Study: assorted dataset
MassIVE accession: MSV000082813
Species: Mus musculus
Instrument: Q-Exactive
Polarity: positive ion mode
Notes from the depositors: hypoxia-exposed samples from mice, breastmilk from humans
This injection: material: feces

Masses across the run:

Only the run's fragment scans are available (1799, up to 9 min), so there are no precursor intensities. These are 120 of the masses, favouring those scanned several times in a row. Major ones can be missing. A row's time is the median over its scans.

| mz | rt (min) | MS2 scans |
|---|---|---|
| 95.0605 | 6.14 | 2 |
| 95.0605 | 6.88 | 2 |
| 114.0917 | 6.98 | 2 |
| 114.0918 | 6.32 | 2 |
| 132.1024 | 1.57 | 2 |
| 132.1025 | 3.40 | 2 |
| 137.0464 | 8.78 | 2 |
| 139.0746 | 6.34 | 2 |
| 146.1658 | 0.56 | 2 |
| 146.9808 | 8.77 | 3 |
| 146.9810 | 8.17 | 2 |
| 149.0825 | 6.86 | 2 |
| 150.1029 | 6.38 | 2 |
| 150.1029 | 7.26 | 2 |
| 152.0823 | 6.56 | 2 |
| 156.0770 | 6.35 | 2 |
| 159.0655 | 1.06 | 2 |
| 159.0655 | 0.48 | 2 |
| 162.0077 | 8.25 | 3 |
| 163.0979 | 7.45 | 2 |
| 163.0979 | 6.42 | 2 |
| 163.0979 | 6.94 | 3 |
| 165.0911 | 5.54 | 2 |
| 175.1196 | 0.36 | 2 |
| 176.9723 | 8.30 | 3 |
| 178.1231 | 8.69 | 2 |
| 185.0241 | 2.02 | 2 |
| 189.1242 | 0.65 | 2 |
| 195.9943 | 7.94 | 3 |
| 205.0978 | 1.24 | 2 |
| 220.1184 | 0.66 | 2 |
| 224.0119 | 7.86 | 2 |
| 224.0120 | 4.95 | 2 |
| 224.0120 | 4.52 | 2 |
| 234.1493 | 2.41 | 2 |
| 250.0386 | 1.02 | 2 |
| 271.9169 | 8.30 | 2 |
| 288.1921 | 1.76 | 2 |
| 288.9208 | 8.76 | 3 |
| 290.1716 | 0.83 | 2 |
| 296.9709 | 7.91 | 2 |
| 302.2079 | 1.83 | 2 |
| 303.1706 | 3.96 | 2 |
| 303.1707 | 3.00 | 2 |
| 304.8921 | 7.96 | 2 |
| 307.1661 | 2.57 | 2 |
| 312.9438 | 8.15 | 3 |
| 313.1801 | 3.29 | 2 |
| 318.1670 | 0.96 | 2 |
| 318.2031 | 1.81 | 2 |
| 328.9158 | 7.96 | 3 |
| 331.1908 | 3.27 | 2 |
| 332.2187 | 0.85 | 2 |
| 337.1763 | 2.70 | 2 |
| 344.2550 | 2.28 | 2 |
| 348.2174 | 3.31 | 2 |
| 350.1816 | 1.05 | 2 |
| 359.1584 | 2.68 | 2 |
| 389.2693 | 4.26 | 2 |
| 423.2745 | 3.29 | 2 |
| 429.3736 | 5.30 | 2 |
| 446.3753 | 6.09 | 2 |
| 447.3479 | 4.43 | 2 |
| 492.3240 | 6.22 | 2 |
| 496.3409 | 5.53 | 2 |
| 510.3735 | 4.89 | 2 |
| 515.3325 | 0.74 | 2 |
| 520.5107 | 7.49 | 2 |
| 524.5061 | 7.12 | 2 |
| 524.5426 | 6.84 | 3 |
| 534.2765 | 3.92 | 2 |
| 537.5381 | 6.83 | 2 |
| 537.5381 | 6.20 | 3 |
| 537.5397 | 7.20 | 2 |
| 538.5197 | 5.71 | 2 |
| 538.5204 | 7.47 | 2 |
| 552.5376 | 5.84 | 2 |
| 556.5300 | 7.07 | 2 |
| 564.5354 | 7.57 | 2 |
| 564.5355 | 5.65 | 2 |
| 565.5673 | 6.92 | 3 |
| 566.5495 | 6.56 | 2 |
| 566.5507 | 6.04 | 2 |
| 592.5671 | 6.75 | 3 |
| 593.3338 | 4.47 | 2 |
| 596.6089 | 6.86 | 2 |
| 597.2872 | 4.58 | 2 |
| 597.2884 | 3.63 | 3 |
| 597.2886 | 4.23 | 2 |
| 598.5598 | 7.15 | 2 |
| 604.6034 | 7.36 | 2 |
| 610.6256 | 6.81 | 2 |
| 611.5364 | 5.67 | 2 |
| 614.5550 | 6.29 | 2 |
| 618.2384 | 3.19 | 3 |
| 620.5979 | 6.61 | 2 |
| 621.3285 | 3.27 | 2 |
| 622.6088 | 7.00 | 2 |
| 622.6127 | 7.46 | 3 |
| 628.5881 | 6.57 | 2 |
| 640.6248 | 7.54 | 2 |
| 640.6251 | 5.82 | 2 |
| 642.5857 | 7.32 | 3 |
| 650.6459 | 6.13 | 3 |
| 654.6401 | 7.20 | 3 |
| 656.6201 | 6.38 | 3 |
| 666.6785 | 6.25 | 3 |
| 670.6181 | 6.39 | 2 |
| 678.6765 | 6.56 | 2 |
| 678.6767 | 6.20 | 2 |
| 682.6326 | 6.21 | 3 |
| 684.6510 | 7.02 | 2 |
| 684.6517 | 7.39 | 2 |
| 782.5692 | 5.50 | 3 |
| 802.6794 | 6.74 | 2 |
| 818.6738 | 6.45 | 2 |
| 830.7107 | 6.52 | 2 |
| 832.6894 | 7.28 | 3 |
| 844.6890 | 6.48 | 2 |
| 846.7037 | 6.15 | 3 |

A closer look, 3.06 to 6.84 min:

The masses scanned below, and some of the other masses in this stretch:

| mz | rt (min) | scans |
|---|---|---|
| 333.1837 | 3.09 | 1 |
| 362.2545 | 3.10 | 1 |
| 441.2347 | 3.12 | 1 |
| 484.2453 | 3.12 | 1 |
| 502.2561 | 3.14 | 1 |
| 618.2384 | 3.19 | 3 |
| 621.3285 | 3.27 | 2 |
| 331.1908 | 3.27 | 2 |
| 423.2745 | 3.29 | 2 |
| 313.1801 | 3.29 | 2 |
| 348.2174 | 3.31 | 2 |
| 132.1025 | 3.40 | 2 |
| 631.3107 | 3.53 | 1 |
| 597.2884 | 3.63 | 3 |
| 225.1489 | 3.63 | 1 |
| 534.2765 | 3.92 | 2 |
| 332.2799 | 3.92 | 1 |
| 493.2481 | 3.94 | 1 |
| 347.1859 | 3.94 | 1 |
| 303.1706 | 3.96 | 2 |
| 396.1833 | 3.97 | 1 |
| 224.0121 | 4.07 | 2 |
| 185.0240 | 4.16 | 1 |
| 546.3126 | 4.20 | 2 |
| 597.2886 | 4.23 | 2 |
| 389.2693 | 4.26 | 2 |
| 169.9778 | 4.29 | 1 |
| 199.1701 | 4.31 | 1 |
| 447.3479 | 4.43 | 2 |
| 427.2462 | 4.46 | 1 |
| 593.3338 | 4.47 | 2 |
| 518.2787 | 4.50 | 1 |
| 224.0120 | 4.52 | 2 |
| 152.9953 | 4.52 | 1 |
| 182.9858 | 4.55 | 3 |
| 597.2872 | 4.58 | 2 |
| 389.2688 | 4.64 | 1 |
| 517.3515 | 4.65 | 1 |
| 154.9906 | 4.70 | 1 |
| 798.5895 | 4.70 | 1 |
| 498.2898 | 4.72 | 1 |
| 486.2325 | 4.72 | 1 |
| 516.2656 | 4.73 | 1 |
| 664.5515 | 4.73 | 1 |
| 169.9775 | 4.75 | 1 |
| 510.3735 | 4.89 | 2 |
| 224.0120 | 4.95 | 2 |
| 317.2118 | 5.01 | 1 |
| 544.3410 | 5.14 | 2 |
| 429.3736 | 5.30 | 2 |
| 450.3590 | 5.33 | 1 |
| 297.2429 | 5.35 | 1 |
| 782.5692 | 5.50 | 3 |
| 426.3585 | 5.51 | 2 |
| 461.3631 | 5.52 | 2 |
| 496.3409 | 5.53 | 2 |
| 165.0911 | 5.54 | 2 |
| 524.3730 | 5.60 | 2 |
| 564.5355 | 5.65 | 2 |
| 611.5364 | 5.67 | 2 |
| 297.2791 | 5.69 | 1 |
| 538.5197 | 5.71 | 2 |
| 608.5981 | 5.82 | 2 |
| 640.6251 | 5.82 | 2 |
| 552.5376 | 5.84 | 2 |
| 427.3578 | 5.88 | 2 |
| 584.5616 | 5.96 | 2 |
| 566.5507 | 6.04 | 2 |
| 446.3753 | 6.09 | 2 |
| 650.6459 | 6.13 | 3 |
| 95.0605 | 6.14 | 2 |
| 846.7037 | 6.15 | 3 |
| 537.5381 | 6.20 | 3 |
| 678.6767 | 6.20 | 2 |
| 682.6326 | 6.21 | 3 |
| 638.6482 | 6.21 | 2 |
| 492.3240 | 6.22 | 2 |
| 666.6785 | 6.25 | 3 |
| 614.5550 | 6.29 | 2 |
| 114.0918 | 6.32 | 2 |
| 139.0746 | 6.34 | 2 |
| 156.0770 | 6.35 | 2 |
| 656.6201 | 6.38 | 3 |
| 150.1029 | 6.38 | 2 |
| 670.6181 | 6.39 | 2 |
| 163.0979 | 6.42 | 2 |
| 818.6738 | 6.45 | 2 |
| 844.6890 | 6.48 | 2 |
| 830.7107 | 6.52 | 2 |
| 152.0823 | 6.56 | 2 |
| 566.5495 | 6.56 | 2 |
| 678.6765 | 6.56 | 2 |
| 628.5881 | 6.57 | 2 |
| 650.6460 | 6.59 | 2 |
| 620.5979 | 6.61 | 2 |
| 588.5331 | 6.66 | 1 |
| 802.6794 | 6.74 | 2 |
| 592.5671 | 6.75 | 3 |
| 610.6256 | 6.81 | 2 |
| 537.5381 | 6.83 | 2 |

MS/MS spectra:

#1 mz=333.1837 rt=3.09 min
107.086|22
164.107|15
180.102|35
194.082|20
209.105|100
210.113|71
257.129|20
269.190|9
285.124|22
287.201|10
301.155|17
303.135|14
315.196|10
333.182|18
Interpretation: By mass alone: 107.086 C8H11+. Formula: undetermined. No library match.

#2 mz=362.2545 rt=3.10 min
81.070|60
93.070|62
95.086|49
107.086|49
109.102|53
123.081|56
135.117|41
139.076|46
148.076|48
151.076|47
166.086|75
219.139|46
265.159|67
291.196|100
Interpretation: Ion formula C18H36NO6+; adduct and structure open. This scan alone may not settle the call.
Assigned peaks: m/z 81.070 C6H9+; m/z 93.070 C7H9+; m/z 95.086 C7H11+; m/z 107.086 C8H11+; m/z 109.102 C8H13+; m/z 123.081 C8H11O+; m/z 135.117 C10H15+; m/z 139.076 C8H11O2+; m/z 151.076 C9H11O2+; m/z 166.086 C9H12NO2+; m/z 291.196 C18H27O3+

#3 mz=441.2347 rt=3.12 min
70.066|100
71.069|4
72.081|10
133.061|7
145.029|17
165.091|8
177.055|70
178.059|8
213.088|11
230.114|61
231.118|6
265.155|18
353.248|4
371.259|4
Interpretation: C20H33N4O7+; most likely C20H32N4O7 as [M+H]+. No structure assigned.
Assigned peaks: m/z 70.066 C4H8N+; m/z 72.081 C4H10N+; m/z 133.061 C4H9N2O3+; m/z 145.029 C9H5O2+; m/z 165.091 C10H13O2+; m/z 177.055 C10H9O3+; m/z 213.088 C9H13N2O4+; m/z 230.114 C9H16N3O4+; m/z 265.155 C14H21N2O3+

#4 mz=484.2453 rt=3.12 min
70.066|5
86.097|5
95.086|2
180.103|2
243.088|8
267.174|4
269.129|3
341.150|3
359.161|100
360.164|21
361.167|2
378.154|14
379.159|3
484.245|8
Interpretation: Best ion formula, uncertain: C26H34N3O6+.
Assigned peaks: m/z 70.066 C4H8N+; m/z 86.097 C5H12N+; m/z 267.174 C19H23O+; m/z 359.161 C19H23N2O5+; m/z 484.245 C26H34N3O6+ (precursor)

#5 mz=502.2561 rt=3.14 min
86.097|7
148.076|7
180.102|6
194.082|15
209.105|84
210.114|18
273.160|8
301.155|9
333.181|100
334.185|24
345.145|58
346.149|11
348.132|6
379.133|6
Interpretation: By mass alone: 86.097 C5H12N+. Formula: undetermined. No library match.

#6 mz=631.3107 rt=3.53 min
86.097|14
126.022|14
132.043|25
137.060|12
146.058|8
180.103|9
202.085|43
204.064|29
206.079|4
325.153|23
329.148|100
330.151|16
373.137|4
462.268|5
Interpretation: Best ion formula, uncertain: C33H44N4NaO7+.
Assigned peaks: m/z 86.097 C5H12N+; m/z 132.043 C6H7NNaO+; m/z 137.060 C8H9O2+; m/z 146.058 C7H9NNaO+; m/z 180.103 C10H14NO2+; m/z 202.085 C10H13NNaO2+; m/z 204.064 C9H11NNaO3+; m/z 206.079 C9H13NNaO3+; m/z 325.153 C17H22N2NaO3+; m/z 373.137 C17H22N2NaO6+
Candidates for C33H44N4O7 [M+Na]+, with the chance of each: 25% CCC1=C(C)C(Cc2[nH]c(Cc3[nH]c(CC4NC(=O)C(C)=C4CCO)c(C)c3CCC(=O)O)c(CCC(=O)O)c2C)NC1=O; 75% none of these

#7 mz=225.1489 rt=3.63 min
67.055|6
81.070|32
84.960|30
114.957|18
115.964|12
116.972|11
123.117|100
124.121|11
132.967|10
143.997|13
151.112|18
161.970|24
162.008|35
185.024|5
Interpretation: Ion formula C13H21O3+; adduct and structure open. This ion alone may not settle the call. Much of the strong signal is not assigned to this ion.

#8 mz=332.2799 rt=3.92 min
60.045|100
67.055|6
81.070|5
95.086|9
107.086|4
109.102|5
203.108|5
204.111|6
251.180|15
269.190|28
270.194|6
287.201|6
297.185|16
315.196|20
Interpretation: C18H38NO4+; most likely C18H37NO4 as [M+H]+. No structure assigned.
Assigned peaks: m/z 60.045 C2H6NO+; m/z 67.055 C5H7+; m/z 81.070 C6H9+; m/z 95.086 C7H11+; m/z 109.102 C8H13+

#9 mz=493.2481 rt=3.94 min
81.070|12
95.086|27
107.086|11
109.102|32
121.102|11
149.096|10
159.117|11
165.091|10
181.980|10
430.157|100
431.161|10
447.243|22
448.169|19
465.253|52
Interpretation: Precursor loses CO to 465.253, CH2O2 to 447.243. By mass alone: 159.117 C12H15+, 149.096 C10H13O+, 121.102 C9H13+, 109.102 C8H13+, 107.086 C8H11+, 95.086 C7H11+, 81.070 C6H9+. Ranked ion formulas (unconfirmed): C32H33N2O3+, score 0.08. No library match.

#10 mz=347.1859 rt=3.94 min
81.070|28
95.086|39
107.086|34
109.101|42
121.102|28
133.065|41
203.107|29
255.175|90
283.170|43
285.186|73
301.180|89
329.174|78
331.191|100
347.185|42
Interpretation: Ion formula C20H27O5+; adduct and structure open. This scan alone may not settle the call.
Assigned peaks: m/z 81.070 C6H9+; m/z 95.086 C7H11+; m/z 107.086 C8H11+; m/z 109.101 C8H13+; m/z 121.102 C9H13+; m/z 133.065 C9H9O+; m/z 203.107 C13H15O2+; m/z 255.175 C18H23O+; m/z 283.170 C19H23O2+; m/z 285.186 C19H25O2+; m/z 301.180 C19H25O3+; m/z 329.174 C20H25O4+; m/z 347.185 C20H27O5+ (precursor)

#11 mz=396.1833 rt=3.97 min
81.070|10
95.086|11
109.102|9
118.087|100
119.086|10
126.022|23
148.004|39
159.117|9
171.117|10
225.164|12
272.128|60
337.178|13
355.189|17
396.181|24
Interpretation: By mass alone: 171.117 C13H15+, 159.117 C12H15+, 119.086 C9H11+, 118.087 C5H12NO2+, 109.102 C8H13+, 95.086 C7H11+, 81.070 C6H9+. Formula: undetermined. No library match.

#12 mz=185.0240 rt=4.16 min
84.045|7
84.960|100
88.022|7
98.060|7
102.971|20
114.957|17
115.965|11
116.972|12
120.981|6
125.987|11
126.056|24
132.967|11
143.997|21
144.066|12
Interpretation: Probably not a sample metabolite as such: calcium adduct ion, CaC5H9N2O3+.

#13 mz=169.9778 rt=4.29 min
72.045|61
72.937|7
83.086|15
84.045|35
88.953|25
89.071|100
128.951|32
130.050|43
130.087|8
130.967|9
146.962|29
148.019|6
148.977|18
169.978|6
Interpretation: Reads as inorganic or metal-containing ion.

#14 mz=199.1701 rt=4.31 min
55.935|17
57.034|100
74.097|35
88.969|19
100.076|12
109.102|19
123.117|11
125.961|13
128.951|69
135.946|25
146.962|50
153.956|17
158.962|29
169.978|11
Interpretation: By mass alone: 123.117 C9H15+, 109.102 C8H13+, 57.034 C3H5O+. Formula: undetermined. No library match.

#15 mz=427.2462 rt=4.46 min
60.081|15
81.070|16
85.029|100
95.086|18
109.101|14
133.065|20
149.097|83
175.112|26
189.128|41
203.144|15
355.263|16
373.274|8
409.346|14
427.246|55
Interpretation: C24H36NaO5+; most likely C24H36O5 as [M+Na]+. No structure assigned. This ion alone may not settle the call.
Assigned peaks: m/z 81.070 C6H9+; m/z 85.029 C4H5O2+; m/z 95.086 C7H11+; m/z 109.101 C8H13+; m/z 133.065 C9H9O+; m/z 149.097 C10H13O+; m/z 175.112 C12H15O+; m/z 189.128 C13H17O+; m/z 203.144 C14H19O+; m/z 427.246 C24H36NaO5+ (precursor)

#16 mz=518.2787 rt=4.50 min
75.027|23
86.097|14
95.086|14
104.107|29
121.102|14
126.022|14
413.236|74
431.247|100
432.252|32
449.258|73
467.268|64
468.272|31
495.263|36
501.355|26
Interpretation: By mass alone: 121.102 C9H13+, 104.107 C5H14NO+, 95.086 C7H11+, 86.097 C5H12N+. Ranked ion formulas (unconfirmed): C25H44NO8S+, score 0.48. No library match.

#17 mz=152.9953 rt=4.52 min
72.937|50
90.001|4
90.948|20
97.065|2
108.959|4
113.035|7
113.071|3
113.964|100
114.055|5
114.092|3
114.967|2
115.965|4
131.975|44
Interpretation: Reads as inorganic or metal-containing ion.

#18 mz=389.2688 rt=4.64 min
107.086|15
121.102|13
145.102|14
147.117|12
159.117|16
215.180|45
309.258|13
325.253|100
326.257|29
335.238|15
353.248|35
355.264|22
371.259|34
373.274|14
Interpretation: [M+H]+ of C24H36O4; a weak lead is 3,12-Diketocholanic acid, CC(CCC(=O)O)C1CCC2C3CCC4CC(=O)CCC4(C)C3CC(=O)C12C or something close to it.
Assigned peaks: m/z 107.086 C8H11+; m/z 121.102 C9H13+; m/z 145.102 C11H13+; m/z 147.117 C11H15+; m/z 159.117 C12H15+; m/z 215.180 C16H23+; m/z 309.258 C23H33+; m/z 325.253 C23H33O+; m/z 335.238 C24H31O+; m/z 353.248 C24H33O2+; m/z 371.259 C24H35O3+
Candidates for C24H36O4 [M+H]+, with the chance of each: 40% 3,12-Diketocholanic acid, CC(CCC(=O)O)C1CCC2C3CCC4CC(=O)CCC4(C)C3CC(=O)C12C; 4% 7,12-Dioxo-5beta-cholan-24-oic acid, CC(CCC(=O)O)C1CCC2C3C(=O)CC4CCCCC4(C)C3CC(=O)C12C; 56% none of these

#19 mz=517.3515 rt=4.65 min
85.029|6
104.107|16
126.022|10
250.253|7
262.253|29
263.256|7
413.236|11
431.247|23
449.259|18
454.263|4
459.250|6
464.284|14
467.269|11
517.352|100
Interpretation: Best ion formula, uncertain: C29H50NaO6+. This ion alone may not settle the call. Much of the strong signal is not assigned to this ion.

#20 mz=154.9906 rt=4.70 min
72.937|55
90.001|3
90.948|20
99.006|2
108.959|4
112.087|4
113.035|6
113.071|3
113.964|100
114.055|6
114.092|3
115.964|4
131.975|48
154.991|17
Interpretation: Reads as inorganic or metal-containing ion.

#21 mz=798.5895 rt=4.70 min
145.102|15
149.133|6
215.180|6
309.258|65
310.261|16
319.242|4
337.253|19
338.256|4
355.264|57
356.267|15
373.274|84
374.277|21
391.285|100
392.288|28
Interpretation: Likely 12-Ketolithocholic acid, CC(CCC(=O)O)C1CCC2C3CCC4CC(O)CCC4(C)C3CC(=O)C12C or a close isomer (C24H38O4, [2M+NH4]+). This ion alone may not settle the call.
Assigned peaks: m/z 145.102 C11H13+; m/z 149.133 C11H17+; m/z 215.180 C16H23+; m/z 309.258 C23H33+; m/z 319.242 C24H31+; m/z 337.253 C24H33O+; m/z 355.264 C24H35O2+; m/z 373.274 C24H37O3+; m/z 391.285 C24H39O4+

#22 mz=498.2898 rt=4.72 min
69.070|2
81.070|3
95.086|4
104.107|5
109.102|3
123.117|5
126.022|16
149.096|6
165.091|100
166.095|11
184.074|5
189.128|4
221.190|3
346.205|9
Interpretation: C26H44NO6S+; most likely C26H43NO6S as [M+H]+. No structure assigned. Class: Prenol lipids.
Assigned peaks: m/z 95.086 C7H11+; m/z 104.107 C5H14NO+; m/z 123.117 C9H15+; m/z 126.022 C2H8NO3S+; m/z 149.096 C10H13O+; m/z 165.091 C10H13O2+; m/z 189.128 C13H17O+; m/z 346.205 C17H32NO4S+
Candidates for C26H43NO6S [M+H]+, with the chance of each: 16% Cc1c(C)c2c(c(C)c1O)CCC(C)(CCCC(C)CCCC(C)C(=O)NCCS(=O)(=O)O)O2 (in silico); 84% none of these

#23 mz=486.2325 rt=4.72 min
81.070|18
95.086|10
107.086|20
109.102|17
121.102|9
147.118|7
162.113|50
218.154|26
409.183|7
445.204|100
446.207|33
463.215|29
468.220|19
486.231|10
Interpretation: By mass alone: 162.113 C7H16NO3+, 147.118 C11H15+, 121.102 C9H13+, 109.102 C8H13+, 107.086 C8H11+, 95.086 C7H11+, 81.070 C6H9+. Formula: undetermined. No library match.

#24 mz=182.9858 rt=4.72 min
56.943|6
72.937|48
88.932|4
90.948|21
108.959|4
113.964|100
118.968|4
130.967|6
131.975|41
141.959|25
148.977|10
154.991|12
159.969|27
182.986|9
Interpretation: Reads as inorganic or metal-containing ion.

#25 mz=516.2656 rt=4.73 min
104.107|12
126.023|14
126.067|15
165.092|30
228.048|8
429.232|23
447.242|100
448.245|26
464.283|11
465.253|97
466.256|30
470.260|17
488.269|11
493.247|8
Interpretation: Precursor loses CH2O2 to 470.260. By mass alone: 126.067 C5H8N3O+, 104.107 C5H14NO+. Ranked ion formulas (unconfirmed): C25H42NO8S+, score 0.25. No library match.

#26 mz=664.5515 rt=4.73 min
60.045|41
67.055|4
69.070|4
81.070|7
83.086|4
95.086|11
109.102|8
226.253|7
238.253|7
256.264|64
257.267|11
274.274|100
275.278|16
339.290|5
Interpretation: Best ion formula, uncertain: C40H74NO6+.
Assigned peaks: m/z 60.045 C2H6NO+; m/z 81.070 C6H9+; m/z 83.086 C6H11+; m/z 95.086 C7H11+; m/z 109.102 C8H13+; m/z 226.253 C15H32N+; m/z 238.253 C16H32N+; m/z 256.264 C16H34NO+; m/z 274.274 C16H36NO2+; m/z 339.290 C21H39O3+

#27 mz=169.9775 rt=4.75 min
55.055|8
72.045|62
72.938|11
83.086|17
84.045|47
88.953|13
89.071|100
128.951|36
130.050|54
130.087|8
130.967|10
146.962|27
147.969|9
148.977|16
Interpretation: Reads as inorganic or metal-containing ion.

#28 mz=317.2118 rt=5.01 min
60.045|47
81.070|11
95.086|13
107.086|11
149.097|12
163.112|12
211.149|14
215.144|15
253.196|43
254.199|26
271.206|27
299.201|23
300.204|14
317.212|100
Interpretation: C20H29O3+; most likely C20H28O3 as [M+H]+. No structure assigned.
Assigned peaks: m/z 81.070 C6H9+; m/z 95.086 C7H11+; m/z 107.086 C8H11+; m/z 149.097 C10H13O+; m/z 163.112 C11H15O+; m/z 211.149 C16H19+; m/z 215.144 C15H19O+; m/z 253.196 C19H25+; m/z 271.206 C19H27O+; m/z 299.201 C20H27O2+; m/z 317.212 C20H29O3+ (precursor)
Candidates, with the chance of each: 8% CC(C)c1ccc2c(c1)C(O)CC1C(C)(C(=O)O)CCCC21C as [M+H]+; 5% C=C1C(=O)C23CCC4C(C)(C(=O)O)CCCC4(C)C2CCC1C3 as [M+H]+; 5% CC(C)C1(O)C=C2C(=O)CC3C(C)(C(=O)O)CCCC3(C)C2CC1 as [M+H-H2O]+; 4% CC(C)C1=CCC2C(=CCC3C(C)(C(=O)O)CCCC23C)C1=O as [M+H]+; 3% 4beta-Carboxy-19-nortotarol, CC(C)c1c(O)ccc2c1CCC1C(C)(C(=O)O)CCCC21C as [M+H]+; 75% none of these

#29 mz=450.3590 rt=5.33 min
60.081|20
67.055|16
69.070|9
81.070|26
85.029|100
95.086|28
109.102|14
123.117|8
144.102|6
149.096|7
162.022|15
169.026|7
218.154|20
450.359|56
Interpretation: C27H48NO4+; most likely C27H48NO4 as [M]+. No structure assigned.
Assigned peaks: m/z 60.081 C3H10N+; m/z 67.055 C5H7+; m/z 69.070 C5H9+; m/z 81.070 C6H9+; m/z 85.029 C4H5O2+; m/z 95.086 C7H11+; m/z 109.102 C8H13+; m/z 123.117 C9H15+; m/z 144.102 C7H14NO2+; m/z 149.096 C10H13O+; m/z 218.154 C14H20NO+; m/z 450.359 C27H48NO4+ (precursor)

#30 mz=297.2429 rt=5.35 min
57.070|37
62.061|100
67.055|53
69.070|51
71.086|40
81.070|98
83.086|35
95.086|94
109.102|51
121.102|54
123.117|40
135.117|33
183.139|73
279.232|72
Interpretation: Ion formula C18H33O3+; adduct and structure open.
Assigned peaks: m/z 57.070 C4H9+; m/z 67.055 C5H7+; m/z 69.070 C5H9+; m/z 71.086 C5H11+; m/z 81.070 C6H9+; m/z 83.086 C6H11+; m/z 95.086 C7H11+; m/z 109.102 C8H13+; m/z 121.102 C9H13+; m/z 123.117 C9H15+; m/z 135.117 C10H15+; m/z 183.139 C11H19O2+; m/z 279.232 C18H31O2+

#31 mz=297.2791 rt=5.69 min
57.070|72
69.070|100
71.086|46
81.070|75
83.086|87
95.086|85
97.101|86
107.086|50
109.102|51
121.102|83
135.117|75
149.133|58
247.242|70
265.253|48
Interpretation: Tentatively the lipid FA 18:1 methyl ester (C19H36O2, [M+H]+).
Assigned peaks: m/z 57.070 C4H9+; m/z 69.070 C5H9+; m/z 71.086 C5H11+; m/z 81.070 C6H9+; m/z 83.086 C6H11+; m/z 95.086 C7H11+; m/z 97.101 C7H13+; m/z 107.086 C8H11+; m/z 109.102 C8H13+; m/z 121.102 C9H13+; m/z 135.117 C10H15+; m/z 149.133 C11H17+; m/z 247.242 C18H31+; m/z 265.253 C18H33O+

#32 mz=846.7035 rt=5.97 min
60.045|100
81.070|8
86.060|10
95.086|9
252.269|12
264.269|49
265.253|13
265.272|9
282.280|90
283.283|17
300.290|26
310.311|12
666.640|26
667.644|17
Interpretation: C48H96NO10+; most likely C48H95NO10 as [M+H]+. No structure assigned.
Assigned peaks: m/z 60.045 C2H6NO+; m/z 81.070 C6H9+; m/z 86.060 C4H8NO+; m/z 95.086 C7H11+; m/z 252.269 C17H34N+; m/z 264.269 C18H34N+; m/z 265.253 C18H33O+; m/z 282.280 C18H36NO+; m/z 300.290 C18H38NO2+; m/z 310.311 C20H40NO+; m/z 666.640 C42H84NO4+

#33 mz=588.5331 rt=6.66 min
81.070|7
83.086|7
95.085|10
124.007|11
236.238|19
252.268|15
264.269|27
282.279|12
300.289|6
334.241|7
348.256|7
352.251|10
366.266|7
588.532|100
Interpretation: Tentatively the lipid Cer 36:1;O2 (C36H71NO3, [M+Na]+).
Assigned peaks: m/z 81.070 C6H9+; m/z 83.086 C6H11+; m/z 95.085 C7H11+; m/z 236.238 C16H30N+; m/z 252.268 C17H34N+; m/z 264.269 C18H34N+; m/z 282.279 C18H36NO+; m/z 300.289 C18H38NO2+; m/z 588.532 C36H71NNaO3+ (precursor)

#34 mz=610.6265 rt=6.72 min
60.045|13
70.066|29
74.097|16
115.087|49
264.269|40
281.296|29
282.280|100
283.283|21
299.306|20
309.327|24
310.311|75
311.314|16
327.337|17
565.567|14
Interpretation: Best ion formula, uncertain: C38H80N3O2+. This ion alone may not settle the call.
Assigned peaks: m/z 60.045 C2H6NO+; m/z 70.066 C4H8N+; m/z 74.097 C4H12N+; m/z 115.087 C5H11N2O+; m/z 264.269 C18H34N+; m/z 281.296 C18H37N2+; m/z 282.280 C18H36NO+; m/z 299.306 C18H39N2O+; m/z 309.327 C20H41N2+; m/z 310.311 C20H40NO+; m/z 327.337 C20H43N2O+; m/z 565.567 C36H73N2O2+

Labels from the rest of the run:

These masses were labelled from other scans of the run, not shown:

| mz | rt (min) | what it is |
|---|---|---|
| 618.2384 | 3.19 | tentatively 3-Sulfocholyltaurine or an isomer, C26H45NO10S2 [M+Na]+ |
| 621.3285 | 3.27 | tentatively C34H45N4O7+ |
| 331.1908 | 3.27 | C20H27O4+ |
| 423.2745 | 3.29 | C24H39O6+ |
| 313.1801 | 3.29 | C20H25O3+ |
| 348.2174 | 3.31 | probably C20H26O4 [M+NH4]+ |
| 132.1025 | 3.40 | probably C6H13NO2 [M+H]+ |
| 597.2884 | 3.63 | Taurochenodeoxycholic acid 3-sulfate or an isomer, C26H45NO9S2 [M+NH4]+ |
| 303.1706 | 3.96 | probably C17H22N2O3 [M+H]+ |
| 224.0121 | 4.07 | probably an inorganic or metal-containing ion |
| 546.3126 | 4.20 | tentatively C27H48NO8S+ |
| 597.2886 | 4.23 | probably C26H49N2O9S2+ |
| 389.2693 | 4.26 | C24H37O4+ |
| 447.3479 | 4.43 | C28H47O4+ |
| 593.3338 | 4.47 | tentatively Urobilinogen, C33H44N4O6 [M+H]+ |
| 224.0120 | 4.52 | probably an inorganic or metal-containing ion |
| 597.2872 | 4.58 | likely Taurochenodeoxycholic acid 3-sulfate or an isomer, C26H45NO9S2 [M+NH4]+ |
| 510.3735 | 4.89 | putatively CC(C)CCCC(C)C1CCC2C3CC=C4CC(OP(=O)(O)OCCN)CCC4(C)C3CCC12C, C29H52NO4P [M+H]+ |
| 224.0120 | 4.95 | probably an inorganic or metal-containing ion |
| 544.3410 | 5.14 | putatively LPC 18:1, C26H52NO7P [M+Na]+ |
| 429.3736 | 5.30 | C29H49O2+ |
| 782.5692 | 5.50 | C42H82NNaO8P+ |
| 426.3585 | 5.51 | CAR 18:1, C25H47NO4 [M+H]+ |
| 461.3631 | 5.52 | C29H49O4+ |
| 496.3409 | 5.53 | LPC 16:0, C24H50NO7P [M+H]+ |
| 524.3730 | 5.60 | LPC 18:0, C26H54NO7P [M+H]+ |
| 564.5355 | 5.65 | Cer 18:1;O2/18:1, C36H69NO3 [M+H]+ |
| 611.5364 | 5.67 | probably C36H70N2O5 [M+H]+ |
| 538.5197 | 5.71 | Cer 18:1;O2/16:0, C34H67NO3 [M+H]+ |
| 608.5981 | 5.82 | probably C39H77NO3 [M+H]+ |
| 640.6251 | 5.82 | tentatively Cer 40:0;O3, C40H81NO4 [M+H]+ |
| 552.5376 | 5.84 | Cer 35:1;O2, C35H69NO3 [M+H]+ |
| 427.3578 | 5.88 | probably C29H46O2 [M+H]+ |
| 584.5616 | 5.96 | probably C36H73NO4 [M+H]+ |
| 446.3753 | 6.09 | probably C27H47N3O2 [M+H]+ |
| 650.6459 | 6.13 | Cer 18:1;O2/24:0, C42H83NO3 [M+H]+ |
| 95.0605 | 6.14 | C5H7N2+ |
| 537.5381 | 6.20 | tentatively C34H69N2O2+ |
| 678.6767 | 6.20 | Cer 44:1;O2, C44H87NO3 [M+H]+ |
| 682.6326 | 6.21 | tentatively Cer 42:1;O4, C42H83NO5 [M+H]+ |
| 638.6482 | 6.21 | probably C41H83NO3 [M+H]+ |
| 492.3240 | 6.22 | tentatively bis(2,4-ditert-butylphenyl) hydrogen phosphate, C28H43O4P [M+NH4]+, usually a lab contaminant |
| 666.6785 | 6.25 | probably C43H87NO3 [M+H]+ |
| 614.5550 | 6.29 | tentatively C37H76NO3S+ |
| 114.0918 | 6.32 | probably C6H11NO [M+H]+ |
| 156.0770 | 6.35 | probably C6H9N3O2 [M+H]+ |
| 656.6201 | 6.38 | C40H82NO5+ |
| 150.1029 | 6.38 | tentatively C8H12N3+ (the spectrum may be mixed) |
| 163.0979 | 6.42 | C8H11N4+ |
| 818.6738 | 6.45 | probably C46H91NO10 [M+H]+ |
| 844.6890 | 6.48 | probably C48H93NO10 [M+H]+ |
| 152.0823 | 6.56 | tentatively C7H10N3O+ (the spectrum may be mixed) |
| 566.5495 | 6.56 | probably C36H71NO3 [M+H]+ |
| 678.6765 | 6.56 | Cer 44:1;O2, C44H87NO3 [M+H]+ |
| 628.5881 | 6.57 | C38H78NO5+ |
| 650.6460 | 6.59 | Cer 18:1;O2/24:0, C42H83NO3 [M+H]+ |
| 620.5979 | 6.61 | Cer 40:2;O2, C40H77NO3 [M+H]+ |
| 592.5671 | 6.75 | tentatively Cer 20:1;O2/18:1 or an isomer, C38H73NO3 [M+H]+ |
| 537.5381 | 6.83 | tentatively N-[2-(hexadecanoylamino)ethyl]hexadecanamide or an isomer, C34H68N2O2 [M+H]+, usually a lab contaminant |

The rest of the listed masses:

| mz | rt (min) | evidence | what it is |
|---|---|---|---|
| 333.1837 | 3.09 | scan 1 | unlabelled |
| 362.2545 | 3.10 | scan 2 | probably C18H36NO6+ |
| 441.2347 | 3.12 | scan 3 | probably C20H32N4O7 [M+H]+ |
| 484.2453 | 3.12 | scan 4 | tentatively C26H34N3O6+ |
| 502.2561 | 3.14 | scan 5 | unlabelled |
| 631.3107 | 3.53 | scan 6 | tentatively C33H44N4NaO7+ |
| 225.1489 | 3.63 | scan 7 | probably C13H21O3+ (the spectrum may be mixed) |
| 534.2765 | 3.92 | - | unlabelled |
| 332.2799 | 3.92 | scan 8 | probably C18H37NO4 [M+H]+ |
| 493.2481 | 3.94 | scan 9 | unlabelled |
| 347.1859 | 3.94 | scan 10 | probably C20H27O5+ |
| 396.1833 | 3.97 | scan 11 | unlabelled |
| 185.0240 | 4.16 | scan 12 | probably a calcium adduct ion |
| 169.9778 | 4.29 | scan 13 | probably an inorganic or metal-containing ion |
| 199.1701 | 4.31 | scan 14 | unlabelled |
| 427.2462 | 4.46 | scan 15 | probably C24H36O5 [M+Na]+ |
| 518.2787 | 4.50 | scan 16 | unlabelled |
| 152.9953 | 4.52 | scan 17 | probably an inorganic or metal-containing ion |
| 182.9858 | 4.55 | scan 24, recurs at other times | probably an inorganic or metal-containing ion (perhaps background, or a peak's tail) |
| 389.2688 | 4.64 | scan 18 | tentatively 3,12-Diketocholanic acid or an isomer, C24H36O4 [M+H]+ |
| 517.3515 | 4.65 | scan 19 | tentatively C29H50NaO6+ (the spectrum may be mixed) |
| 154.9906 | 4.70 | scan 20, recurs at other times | probably an inorganic or metal-containing ion (perhaps background, or a peak's tail) |
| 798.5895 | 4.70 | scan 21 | likely 12-Ketolithocholic acid or an isomer, C24H38O4 [2M+NH4]+ |
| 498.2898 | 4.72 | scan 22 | probably C26H43NO6S [M+H]+ |
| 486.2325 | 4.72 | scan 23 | unlabelled |
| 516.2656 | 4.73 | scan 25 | unlabelled |
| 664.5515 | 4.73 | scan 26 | tentatively C40H74NO6+ |
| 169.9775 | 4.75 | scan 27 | probably an inorganic or metal-containing ion |
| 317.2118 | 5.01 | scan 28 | probably C20H28O3 [M+H]+ |
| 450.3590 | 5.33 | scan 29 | probably C27H48NO4 [M]+ |
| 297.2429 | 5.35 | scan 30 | C18H33O3+ |
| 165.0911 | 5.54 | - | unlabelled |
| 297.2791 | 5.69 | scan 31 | tentatively FA 18:1 methyl ester, C19H36O2 [M+H]+ |
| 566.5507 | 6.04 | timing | probably [M+H-H2O]+ of the molecule that gives 584.5616 (C36H73NO4) |
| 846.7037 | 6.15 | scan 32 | probably C48H95NO10 [M+H]+ |
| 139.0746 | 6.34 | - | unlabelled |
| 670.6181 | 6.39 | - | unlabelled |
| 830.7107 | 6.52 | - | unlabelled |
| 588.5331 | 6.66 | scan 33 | tentatively Cer 36:1;O2, C36H71NO3 [M+Na]+ |
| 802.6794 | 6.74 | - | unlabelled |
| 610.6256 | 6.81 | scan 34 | tentatively C38H80N3O2+ |

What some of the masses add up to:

- At 5.96 min, 2 masses probably come from one molecule, C36H73NO4: 584.5616 [M+H]+ and 566.5507 [M+H-H2O]+.